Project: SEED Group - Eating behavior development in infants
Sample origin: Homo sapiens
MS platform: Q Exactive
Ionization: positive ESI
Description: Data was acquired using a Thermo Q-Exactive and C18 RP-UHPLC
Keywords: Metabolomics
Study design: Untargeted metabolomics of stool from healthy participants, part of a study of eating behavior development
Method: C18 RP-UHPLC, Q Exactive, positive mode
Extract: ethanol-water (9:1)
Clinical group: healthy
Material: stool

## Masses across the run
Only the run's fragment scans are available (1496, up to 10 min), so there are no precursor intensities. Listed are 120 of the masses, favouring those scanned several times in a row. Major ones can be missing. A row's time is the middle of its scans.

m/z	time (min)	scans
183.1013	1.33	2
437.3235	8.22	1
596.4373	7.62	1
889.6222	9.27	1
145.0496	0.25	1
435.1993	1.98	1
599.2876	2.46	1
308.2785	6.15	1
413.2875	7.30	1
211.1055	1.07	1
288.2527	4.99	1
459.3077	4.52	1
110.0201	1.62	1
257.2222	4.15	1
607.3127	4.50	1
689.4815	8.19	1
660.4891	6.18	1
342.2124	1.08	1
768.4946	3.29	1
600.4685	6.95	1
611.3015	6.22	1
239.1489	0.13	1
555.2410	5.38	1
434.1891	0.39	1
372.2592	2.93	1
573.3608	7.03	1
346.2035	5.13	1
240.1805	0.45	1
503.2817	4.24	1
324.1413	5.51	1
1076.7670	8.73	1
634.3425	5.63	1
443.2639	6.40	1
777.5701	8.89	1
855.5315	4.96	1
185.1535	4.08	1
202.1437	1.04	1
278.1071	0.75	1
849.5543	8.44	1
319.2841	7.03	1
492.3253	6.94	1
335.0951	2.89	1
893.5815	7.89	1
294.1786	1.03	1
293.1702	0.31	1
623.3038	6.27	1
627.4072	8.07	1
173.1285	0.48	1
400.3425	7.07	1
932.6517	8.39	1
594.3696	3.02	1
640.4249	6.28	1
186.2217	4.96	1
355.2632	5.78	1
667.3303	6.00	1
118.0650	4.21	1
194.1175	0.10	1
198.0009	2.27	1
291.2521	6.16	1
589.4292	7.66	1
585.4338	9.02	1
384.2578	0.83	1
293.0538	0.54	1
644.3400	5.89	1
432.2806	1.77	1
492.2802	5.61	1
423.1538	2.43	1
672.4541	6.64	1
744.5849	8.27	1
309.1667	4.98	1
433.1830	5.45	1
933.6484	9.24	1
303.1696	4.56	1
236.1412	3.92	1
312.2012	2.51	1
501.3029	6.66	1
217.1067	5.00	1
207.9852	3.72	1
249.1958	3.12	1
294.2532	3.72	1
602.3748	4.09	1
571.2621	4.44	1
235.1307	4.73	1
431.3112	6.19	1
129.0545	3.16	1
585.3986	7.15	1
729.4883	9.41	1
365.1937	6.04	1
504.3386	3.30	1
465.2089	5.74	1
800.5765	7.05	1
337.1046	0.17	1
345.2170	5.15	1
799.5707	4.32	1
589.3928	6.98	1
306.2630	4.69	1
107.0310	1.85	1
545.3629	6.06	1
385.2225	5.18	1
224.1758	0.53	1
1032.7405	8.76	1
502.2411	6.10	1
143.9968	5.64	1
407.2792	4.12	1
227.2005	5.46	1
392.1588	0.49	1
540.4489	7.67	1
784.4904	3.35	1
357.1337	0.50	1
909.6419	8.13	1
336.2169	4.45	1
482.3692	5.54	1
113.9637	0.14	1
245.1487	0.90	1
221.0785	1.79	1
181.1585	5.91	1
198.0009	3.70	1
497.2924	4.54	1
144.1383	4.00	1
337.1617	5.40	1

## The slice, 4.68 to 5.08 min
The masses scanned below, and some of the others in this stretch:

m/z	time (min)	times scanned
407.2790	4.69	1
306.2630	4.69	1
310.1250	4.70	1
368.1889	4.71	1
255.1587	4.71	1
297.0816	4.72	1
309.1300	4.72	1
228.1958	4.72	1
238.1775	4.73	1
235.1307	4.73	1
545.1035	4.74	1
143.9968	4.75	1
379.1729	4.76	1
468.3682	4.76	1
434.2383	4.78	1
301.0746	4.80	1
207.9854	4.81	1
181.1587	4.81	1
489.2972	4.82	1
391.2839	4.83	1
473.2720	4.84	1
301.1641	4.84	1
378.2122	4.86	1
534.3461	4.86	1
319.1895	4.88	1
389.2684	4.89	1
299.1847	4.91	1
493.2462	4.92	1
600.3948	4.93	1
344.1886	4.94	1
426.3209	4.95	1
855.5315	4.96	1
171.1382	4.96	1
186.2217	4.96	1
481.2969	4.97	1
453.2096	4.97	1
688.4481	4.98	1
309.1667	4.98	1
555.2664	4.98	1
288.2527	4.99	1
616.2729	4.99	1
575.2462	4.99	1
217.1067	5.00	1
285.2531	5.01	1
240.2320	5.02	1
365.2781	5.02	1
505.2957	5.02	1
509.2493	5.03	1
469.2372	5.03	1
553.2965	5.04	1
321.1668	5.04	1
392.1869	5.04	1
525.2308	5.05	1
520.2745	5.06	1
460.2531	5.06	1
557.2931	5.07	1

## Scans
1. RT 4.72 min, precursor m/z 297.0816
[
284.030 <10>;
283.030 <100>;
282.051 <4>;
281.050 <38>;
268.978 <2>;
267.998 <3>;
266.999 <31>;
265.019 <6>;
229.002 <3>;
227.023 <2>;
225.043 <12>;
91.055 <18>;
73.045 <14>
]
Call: Reads as iron adduct ion (FeC10H25O4S+).

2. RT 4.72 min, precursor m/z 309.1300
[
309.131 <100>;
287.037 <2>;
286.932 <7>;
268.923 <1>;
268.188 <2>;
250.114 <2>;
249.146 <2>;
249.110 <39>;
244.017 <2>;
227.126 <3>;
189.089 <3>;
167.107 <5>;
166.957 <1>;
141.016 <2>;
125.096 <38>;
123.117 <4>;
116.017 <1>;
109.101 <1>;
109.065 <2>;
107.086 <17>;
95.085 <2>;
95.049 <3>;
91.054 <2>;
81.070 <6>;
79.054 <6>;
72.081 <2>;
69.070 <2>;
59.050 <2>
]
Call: Ion formula probably C14H22NaO6+. A better scan would help confirm this.
Peak assignments: 309.131 = C14H22NaO6+ (precursor); 249.110 = C12H18NaO4+ (loss of C2H4O2); 189.089 = C10H14NaO2+; 167.107 = C10H15O2+; 141.016 = C4H6NaO4+; 125.096 = C8H13O+; 123.117 = C9H15+; 109.065 = C7H9O+; 107.086 = C8H11+; 95.085 = C7H11+; 95.049 = C6H7O+; 91.054 = C7H7+; 81.070 = C6H9+; 79.054 = C6H7+; 69.070 = C5H9+; 59.050 = C3H7O+

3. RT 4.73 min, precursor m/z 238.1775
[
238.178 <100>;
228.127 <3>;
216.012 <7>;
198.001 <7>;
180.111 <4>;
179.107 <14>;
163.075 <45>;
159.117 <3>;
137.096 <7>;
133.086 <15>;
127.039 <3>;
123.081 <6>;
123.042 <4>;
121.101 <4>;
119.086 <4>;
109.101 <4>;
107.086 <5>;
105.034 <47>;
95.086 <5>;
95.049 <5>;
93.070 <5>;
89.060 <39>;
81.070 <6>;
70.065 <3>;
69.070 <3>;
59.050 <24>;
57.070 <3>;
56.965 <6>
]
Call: Ion formula probably C12H25NNaO2+. Another ion of the same compound would help confirm this.

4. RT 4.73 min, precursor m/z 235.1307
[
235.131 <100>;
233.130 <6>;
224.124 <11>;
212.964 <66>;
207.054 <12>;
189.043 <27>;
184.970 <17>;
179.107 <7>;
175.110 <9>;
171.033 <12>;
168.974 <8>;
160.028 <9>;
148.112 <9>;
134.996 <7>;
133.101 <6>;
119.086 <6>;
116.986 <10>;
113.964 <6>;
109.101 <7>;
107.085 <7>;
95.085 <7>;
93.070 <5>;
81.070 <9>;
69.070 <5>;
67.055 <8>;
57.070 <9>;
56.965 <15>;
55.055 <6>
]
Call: Ion formula probably C12H20NaO3+.

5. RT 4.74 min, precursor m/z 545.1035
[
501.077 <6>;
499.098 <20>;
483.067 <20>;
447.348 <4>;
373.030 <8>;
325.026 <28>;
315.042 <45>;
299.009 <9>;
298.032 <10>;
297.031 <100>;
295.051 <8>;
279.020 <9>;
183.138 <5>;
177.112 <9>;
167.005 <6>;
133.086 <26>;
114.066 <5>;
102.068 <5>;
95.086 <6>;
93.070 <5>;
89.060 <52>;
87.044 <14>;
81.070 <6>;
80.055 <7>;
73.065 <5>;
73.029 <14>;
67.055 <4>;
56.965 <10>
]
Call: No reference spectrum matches. Formula: undetermined. Losses from the precursor: CH2O2 to 499.098. Small ions: 114.066 C4H8N3O+, 95.086 C7H11+, 89.060 C4H9O2+, 87.044 C4H7O2+, 81.070 C6H9+, 73.065 C4H9O+, 73.029 C3H5O2+.

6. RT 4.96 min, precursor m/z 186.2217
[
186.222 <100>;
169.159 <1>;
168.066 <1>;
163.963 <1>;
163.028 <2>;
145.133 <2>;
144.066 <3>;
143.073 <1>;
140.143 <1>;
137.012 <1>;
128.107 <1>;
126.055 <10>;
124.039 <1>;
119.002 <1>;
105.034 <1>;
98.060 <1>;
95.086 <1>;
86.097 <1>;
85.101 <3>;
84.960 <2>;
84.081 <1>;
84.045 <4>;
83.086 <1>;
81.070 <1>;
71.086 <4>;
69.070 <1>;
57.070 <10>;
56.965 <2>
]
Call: The ion is C12H28N+.

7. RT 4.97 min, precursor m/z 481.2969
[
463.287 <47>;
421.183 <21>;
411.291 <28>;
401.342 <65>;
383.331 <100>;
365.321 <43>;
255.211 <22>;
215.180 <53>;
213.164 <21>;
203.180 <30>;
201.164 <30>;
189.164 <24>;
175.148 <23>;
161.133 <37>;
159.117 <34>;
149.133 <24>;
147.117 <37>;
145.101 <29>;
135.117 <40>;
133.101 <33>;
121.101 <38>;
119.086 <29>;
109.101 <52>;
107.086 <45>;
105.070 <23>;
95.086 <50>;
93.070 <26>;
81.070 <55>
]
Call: Ion formula probably C27H45O5S+.
Peak assignments: 463.287 = C27H43O4S+ (loss of H2O); 411.291 = C27H39O3+; 401.342 = C27H45O2+ (loss of SO3); 383.331 = C27H43O+ (loss of H2O4S); 255.211 = C19H27+; 215.180 = C16H23+; 213.164 = C16H21+; 203.180 = C15H23+; 201.164 = C15H21+; 189.164 = C14H21+; 175.148 = C13H19+; 161.133 = C12H17+; 159.117 = C12H15+; 149.133 = C11H17+; 147.117 = C11H15+; 145.101 = C11H13+; 135.117 = C10H15+; 121.101 = C9H13+; 119.086 = C9H11+; 109.101 = C8H13+; 107.086 = C8H11+; 105.070 = C8H9+; 95.086 = C7H11+; 93.070 = C7H9+; 81.070 = C6H9+

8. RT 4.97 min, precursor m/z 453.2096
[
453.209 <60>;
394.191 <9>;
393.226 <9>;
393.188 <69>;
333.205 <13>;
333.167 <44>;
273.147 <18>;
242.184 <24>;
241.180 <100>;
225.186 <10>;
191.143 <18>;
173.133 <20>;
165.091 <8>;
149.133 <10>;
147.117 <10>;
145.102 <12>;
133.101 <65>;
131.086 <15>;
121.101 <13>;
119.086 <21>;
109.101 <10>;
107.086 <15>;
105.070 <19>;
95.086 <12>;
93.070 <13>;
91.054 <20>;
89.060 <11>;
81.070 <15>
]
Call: Ion C21H34NaO9+, likely [M+Na]+ of C21H34O9; structure open. A better scan would help confirm this.
Peak assignments: 453.209 = C21H34NaO9+ (precursor); 393.188 = C19H30NaO7+ (loss of C2H4O2); 333.205 = C18H30NaO4+; 333.167 = C17H26NaO5+; 273.147 = C15H22NaO3+; 241.180 = C14H25O3+; 225.186 = C14H25O2+; 191.143 = C13H19O+; 173.133 = C13H17+; 165.091 = C10H13O2+; 149.133 = C11H17+; 147.117 = C11H15+; 145.102 = C11H13+; 131.086 = C10H11+; 121.101 = C9H13+; 119.086 = C9H11+; 109.101 = C8H13+; 107.086 = C8H11+; 105.070 = C8H9+; 95.086 = C7H11+; 93.070 = C7H9+; 91.054 = C7H7+; 89.060 = C4H9O2+; 81.070 = C6H9+

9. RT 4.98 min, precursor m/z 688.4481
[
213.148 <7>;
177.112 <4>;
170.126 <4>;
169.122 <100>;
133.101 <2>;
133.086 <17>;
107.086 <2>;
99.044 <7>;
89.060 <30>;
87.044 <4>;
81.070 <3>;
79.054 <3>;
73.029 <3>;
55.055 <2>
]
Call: Ion formula probably C32H66NO14+.
Peak assignments: 213.148 = C12H21O3+; 169.122 = C10H17O2+; 99.044 = C5H7O2+; 89.060 = C4H9O2+; 87.044 = C4H7O2+

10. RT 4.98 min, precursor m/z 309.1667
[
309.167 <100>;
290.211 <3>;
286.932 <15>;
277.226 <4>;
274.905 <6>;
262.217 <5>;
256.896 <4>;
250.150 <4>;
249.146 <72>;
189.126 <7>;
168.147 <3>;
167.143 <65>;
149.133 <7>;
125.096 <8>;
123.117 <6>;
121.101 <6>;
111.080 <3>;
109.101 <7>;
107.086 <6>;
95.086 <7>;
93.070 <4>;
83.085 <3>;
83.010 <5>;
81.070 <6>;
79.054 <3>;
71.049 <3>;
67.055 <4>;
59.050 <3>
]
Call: Ion formula probably C15H26NaO5+. A better scan would help confirm this.
Peak assignments: 309.167 = C15H26NaO5+ (precursor); 249.146 = C13H22NaO3+ (loss of C2H4O2); 189.126 = C11H18NaO+; 167.143 = C11H19O+; 149.133 = C11H17+; 125.096 = C8H13O+; 123.117 = C9H15+; 121.101 = C9H13+; 111.080 = C7H11O+; 109.101 = C8H13+; 107.086 = C8H11+; 95.086 = C7H11+; 93.070 = C7H9+; 83.085 = C6H11+; 83.010 = C2H4NaO2+; 81.070 = C6H9+; 67.055 = C5H7+; 59.050 = C3H7O+

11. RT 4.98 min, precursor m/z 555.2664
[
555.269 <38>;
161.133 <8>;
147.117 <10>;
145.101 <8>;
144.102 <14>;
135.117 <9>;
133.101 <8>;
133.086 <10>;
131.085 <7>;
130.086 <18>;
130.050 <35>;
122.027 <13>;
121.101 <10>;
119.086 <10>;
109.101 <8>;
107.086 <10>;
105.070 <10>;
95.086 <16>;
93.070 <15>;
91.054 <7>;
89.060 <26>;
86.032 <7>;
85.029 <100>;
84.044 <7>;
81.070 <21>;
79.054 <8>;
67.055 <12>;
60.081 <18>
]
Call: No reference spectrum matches. Formula candidates: C25H39N4O10+ 0.46. Small ions: 161.133 C12H17+, 147.117 C11H15+, 145.101 C11H13+, 144.102 C7H14NO2+, 135.117 C10H15+, 131.085 C10H11+, 130.086 C6H12NO2+, 130.050 C5H8NO3+, 121.101 C9H13+, 119.086 C9H11+, 109.101 C8H13+, 107.086 C8H11+, 105.070 C8H9+, 95.086 C7H11+, 93.070 C7H9+, 91.054 C7H7+, 89.060 C4H9O2+, 85.029 C4H5O2+, 84.044 C4H6NO+, 81.070 C6H9+, 79.054 C6H7+, 67.055 C5H7+, 60.081 C3H10N+.

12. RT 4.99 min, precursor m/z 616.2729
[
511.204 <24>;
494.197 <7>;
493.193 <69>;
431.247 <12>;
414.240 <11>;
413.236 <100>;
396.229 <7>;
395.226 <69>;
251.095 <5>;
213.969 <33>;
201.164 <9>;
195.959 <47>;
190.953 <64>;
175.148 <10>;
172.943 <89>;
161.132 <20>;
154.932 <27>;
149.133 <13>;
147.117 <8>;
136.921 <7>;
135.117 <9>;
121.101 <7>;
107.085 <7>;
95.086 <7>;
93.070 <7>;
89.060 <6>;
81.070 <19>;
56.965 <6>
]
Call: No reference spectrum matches. Formula: undetermined. Small ions: 161.132 C12H17+, 149.133 C11H17+, 147.117 C11H15+, 135.117 C10H15+, 121.101 C9H13+, 107.085 C8H11+, 95.086 C7H11+, 93.070 C7H9+, 89.060 C4H9O2+, 81.070 C6H9+.

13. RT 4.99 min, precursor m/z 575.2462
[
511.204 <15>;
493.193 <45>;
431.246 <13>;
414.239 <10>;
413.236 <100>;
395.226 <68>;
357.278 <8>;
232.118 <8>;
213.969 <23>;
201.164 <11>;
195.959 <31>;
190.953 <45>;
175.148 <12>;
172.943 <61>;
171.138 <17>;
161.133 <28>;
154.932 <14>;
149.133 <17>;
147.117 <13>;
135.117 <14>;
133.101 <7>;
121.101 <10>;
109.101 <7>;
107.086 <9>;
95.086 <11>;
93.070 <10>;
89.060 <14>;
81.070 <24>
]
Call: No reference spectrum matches. Formula: undetermined. Small ions: 171.138 C10H19O2+, 161.133 C12H17+, 149.133 C11H17+, 147.117 C11H15+, 135.117 C10H15+, 121.101 C9H13+, 109.101 C8H13+, 107.086 C8H11+, 95.086 C7H11+, 93.070 C7H9+, 89.060 C4H9O2+, 81.070 C6H9+.

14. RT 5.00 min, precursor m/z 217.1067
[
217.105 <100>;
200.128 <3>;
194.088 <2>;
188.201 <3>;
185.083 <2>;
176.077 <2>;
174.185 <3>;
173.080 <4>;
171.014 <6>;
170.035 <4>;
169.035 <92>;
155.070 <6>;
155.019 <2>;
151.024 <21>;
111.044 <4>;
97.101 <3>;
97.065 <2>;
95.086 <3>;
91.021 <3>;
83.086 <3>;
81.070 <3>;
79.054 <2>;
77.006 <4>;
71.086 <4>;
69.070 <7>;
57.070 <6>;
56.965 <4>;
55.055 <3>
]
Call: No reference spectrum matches. Formula: undetermined. Small ions: 155.070 C8H11O3+, 69.070 C5H9+, 57.070 C4H9+.

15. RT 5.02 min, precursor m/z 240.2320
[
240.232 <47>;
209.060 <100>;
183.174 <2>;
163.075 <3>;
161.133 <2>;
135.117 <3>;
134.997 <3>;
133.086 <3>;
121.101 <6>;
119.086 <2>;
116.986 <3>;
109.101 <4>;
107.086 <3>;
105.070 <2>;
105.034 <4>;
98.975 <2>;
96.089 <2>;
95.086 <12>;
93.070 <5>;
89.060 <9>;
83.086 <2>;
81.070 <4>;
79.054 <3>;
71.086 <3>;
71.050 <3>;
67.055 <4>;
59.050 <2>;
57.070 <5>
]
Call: Ion formula probably C15H30NO+. Possibly formed in the source. Some main peaks are unassigned, so the spectrum may be mixed.

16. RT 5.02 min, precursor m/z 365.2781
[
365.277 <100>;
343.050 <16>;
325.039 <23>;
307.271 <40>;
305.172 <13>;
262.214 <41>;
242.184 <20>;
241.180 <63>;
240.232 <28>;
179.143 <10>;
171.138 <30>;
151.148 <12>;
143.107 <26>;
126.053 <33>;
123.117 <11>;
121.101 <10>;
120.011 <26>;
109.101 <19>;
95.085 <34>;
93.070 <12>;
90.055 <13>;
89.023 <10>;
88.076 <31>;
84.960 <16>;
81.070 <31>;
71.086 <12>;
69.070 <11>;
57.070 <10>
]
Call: Likely Lauramidopropyl betaine, CCCCCCCCCCCC(=O)NCCC[N+](C)(C)CC(=O)[O-] or a close isomer (C19H38N2O3, [M+Na]+). A better scan would help confirm this.
Peak assignments: 365.277 = C19H38N2NaO3+ (precursor); 307.271 = C17H36N2NaO+ (loss of C2H2O2); 262.214 = C15H29NNaO+; 241.180 = C14H25O3+; 240.232 = C15H30NO+; 179.143 = C12H19O+; 171.138 = C10H19O2+; 151.148 = C11H19+; 143.107 = C8H15O2+; 126.053 = C4H9NNaO2+; 123.117 = C9H15+; 121.101 = C9H13+; 109.101 = C8H13+; 95.085 = C7H11+; 93.070 = C7H9+; 90.055 = C3H8NO2+; 89.023 = C3H5O3+; 88.076 = C4H10NO+; 81.070 = C6H9+; 71.086 = C5H11+; 69.070 = C5H9+; 57.070 = C4H9+

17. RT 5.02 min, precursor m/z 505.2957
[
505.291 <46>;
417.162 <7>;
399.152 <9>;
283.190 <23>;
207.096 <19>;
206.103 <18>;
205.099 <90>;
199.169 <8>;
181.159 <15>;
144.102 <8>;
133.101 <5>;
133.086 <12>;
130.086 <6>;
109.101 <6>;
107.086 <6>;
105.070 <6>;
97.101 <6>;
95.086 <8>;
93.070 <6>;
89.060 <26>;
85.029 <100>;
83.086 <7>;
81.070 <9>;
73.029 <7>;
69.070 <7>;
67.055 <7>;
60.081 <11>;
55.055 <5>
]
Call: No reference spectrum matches. Formula: undetermined. Small ions: 144.102 C7H14NO2+, 130.086 C6H12NO2+, 109.101 C8H13+, 107.086 C8H11+, 105.070 C8H9+, 97.101 C7H13+, 95.086 C7H11+, 93.070 C7H9+, 89.060 C4H9O2+, 85.029 C4H5O2+, 83.086 C6H11+, 81.070 C6H9+, 73.029 C3H5O2+, 69.070 C5H9+, 67.055 C5H7+, 60.081 C3H10N+, 55.055 C4H7+.

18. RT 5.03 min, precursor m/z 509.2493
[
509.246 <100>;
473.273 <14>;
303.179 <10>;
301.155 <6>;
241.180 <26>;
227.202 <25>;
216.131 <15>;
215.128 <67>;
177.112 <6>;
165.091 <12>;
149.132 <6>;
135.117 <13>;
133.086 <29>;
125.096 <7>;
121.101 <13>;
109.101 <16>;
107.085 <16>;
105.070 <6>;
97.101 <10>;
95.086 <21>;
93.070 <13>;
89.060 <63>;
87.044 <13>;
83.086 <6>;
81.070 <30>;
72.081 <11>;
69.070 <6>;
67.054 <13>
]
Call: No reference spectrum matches. Formula candidates: C25H37N2O9+ 0.53. Assuming C25H37N2O9+: assigned ions: 303.179 C15H27O6+, 301.155 C17H21N2O3+, 241.180 C14H25O3+, 227.202 C14H27O2+, 215.128 C11H19O4+, 177.112 C8H17O4+, 165.091 C10H13O2+, 149.132 C11H17+, 135.117 C10H15+, 125.096 C8H13O+, 121.101 C9H13+, 109.101 C8H13+, 107.085 C8H11+, 105.070 C8H9+, 97.101 C7H13+, 95.086 C7H11+, 93.070 C7H9+, 89.060 C4H9O2+, 87.044 C4H7O2+, 83.086 C6H11+, 81.070 C6H9+, 72.081 C4H10N+, 69.070 C5H9+, 67.054 C5H7+.

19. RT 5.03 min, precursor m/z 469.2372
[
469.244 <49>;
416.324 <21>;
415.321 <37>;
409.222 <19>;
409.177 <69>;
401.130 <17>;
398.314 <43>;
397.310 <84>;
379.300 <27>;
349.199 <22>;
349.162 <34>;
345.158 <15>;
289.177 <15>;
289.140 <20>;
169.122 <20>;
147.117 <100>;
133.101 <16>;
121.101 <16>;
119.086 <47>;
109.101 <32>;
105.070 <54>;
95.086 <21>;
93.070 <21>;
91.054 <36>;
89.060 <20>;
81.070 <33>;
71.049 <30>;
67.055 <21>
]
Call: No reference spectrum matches. Formula: undetermined. Small ions: 169.122 C10H17O2+, 147.117 C11H15+, 121.101 C9H13+, 119.086 C9H11+, 109.101 C8H13+, 105.070 C8H9+, 95.086 C7H11+, 93.070 C7H9+, 91.054 C7H7+, 89.060 C4H9O2+, 81.070 C6H9+, 71.049 C4H7O+, 67.055 C5H7+.

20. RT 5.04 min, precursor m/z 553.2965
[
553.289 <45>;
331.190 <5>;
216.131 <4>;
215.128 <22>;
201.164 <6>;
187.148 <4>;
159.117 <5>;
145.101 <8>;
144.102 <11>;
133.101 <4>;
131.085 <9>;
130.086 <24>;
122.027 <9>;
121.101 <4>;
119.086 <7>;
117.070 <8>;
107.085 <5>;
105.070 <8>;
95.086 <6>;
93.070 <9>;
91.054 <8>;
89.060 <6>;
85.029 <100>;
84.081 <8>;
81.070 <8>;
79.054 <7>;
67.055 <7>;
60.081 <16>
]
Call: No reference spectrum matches. Formula candidates: C24H45N2O12+ 0.47. Small ions: 145.101 C11H13+, 144.102 C7H14NO2+, 131.085 C10H11+, 130.086 C6H12NO2+, 119.086 C9H11+, 117.070 C9H9+, 105.070 C8H9+, 95.086 C7H11+, 93.070 C7H9+, 91.054 C7H7+, 89.060 C4H9O2+, 85.029 C4H5O2+, 84.081 C5H10N+, 81.070 C6H9+, 79.054 C6H7+, 67.055 C5H7+, 60.081 C3H10N+.

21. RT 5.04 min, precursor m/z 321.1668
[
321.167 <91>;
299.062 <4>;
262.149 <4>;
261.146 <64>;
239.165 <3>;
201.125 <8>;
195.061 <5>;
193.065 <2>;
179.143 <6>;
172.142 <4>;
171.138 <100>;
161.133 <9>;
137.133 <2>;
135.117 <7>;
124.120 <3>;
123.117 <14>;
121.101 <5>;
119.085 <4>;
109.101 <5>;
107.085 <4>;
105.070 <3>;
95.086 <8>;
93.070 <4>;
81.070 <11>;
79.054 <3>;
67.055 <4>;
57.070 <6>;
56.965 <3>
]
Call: Ion C16H26NaO5+, likely [M+Na]+ of C16H26O5; structure open.
Peak assignments: 321.167 = C16H26NaO5+ (precursor); 261.146 = C14H22NaO3+ (loss of C2H4O2); 201.125 = C12H18NaO+; 179.143 = C12H19O+; 171.138 = C10H19O2+; 161.133 = C12H17+; 135.117 = C10H15+; 123.117 = C9H15+; 121.101 = C9H13+; 109.101 = C8H13+; 95.086 = C7H11+; 81.070 = C6H9+; 57.070 = C4H9+

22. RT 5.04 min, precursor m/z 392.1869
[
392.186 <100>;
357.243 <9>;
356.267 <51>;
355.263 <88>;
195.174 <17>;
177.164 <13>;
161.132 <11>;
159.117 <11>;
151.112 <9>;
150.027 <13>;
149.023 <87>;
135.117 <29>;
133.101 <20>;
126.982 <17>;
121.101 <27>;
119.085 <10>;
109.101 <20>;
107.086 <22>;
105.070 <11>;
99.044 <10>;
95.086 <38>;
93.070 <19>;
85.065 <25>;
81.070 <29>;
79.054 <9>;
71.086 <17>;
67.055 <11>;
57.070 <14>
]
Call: Ion formula probably C19H31NNaO4S+. Another ion of the same compound would help confirm this.
Peak assignments: 392.186 = C19H31NNaO4S+ (precursor); 195.174 = C13H23O+; 177.164 = C13H21+; 161.132 = C12H17+; 159.117 = C12H15+; 151.112 = C10H15O+; 149.023 = C8H5O3+; 135.117 = C10H15+; 126.982 = C3H4NaO2S+; 121.101 = C9H13+; 119.085 = C9H11+; 109.101 = C8H13+; 107.086 = C8H11+; 105.070 = C8H9+; 99.044 = C5H7O2+; 95.086 = C7H11+; 93.070 = C7H9+; 85.065 = C5H9O+; 81.070 = C6H9+; 79.054 = C6H7+; 71.086 = C5H11+; 67.055 = C5H7+; 57.070 = C4H9+

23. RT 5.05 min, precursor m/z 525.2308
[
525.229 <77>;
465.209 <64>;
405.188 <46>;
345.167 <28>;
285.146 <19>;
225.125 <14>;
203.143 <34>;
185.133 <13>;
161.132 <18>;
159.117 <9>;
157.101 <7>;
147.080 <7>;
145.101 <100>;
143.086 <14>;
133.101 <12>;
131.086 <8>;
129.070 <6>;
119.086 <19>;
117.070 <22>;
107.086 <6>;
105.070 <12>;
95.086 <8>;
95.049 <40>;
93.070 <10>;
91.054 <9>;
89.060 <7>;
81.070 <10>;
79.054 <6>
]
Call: Ion C24H38NaO11+, likely [M+Na]+ of C24H38O11; structure open.
Peak assignments: 525.229 = C24H38NaO11+ (precursor); 465.209 = C22H34NaO9+ (loss of C2H4O2); 405.188 = C20H30NaO7+; 345.167 = C18H26NaO5+; 285.146 = C16H22NaO3+; 225.125 = C14H18NaO+; 203.143 = C14H19O+; 185.133 = C14H17+; 161.132 = C12H17+; 159.117 = C12H15+; 157.101 = C12H13+; 147.080 = C10H11O+; 145.101 = C11H13+; 143.086 = C11H11+; 131.086 = C10H11+; 129.070 = C10H9+; 119.086 = C9H11+; 117.070 = C9H9+; 107.086 = C8H11+; 105.070 = C8H9+; 95.086 = C7H11+; 95.049 = C6H7O+; 93.070 = C7H9+; 91.054 = C7H7+; 89.060 = C4H9O2+; 81.070 = C6H9+; 79.054 = C6H7+

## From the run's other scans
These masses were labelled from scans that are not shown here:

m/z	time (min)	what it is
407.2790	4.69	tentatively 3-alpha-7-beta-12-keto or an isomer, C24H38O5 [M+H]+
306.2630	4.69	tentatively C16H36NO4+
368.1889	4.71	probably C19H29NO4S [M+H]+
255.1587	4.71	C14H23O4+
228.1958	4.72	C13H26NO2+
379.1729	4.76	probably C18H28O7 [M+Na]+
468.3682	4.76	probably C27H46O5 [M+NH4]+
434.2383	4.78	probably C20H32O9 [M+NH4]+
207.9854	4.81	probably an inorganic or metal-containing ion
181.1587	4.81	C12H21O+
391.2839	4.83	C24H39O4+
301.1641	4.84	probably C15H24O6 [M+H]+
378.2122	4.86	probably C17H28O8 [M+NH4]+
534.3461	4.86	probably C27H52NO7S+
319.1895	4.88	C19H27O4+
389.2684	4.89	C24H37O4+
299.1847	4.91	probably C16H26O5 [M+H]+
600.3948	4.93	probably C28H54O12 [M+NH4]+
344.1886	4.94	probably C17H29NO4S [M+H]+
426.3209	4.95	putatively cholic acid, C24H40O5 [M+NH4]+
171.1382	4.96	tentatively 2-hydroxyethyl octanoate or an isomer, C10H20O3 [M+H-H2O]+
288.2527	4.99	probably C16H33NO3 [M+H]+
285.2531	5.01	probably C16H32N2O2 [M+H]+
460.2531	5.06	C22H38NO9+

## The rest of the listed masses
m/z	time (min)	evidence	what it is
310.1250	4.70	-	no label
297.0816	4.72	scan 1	probably an iron adduct ion
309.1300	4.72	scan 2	tentatively C14H22NaO6+
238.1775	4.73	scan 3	tentatively C12H25NNaO2+
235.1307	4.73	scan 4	tentatively C12H20NaO3+
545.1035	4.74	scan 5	no label
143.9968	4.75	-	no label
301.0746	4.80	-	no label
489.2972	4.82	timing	probably [M+K]+ of the molecule that gives 468.3682 (C27H46O5)
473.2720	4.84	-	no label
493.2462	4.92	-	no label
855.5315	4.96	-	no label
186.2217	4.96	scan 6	probably C12H28N+
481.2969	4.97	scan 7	tentatively C27H45O5S+
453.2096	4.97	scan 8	probably C21H34O9 [M+Na]+
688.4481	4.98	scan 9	tentatively C32H66NO14+
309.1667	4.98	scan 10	tentatively C15H26NaO5+
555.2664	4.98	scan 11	no label
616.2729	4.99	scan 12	no label
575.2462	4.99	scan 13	no label
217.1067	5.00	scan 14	no label
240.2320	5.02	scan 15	tentatively C15H30NO+ (the spectrum may be mixed)
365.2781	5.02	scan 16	likely Lauramidopropyl betaine or an isomer, C19H38N2O3 [M+Na]+, usually a lab contaminant
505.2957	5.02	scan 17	no label
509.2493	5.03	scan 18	no label
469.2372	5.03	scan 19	no label
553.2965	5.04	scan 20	no label
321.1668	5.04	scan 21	probably C16H26O5 [M+Na]+
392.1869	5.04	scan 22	tentatively C19H31NNaO4S+
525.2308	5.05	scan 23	probably C24H38O11 [M+Na]+
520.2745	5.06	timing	probably [M+NH4]+ of the molecule that gives 525.2308 (C24H38O11)
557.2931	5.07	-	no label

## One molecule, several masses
- At 4.76 min, 2 masses probably come from one molecule, C27H46O5: 468.3682 [M+NH4]+ and 489.2972 [M+K]+.
- At 5.05 min, 2 masses probably come from one molecule, C24H38O11: 525.2308 [M+Na]+ and 520.2745 [M+NH4]+.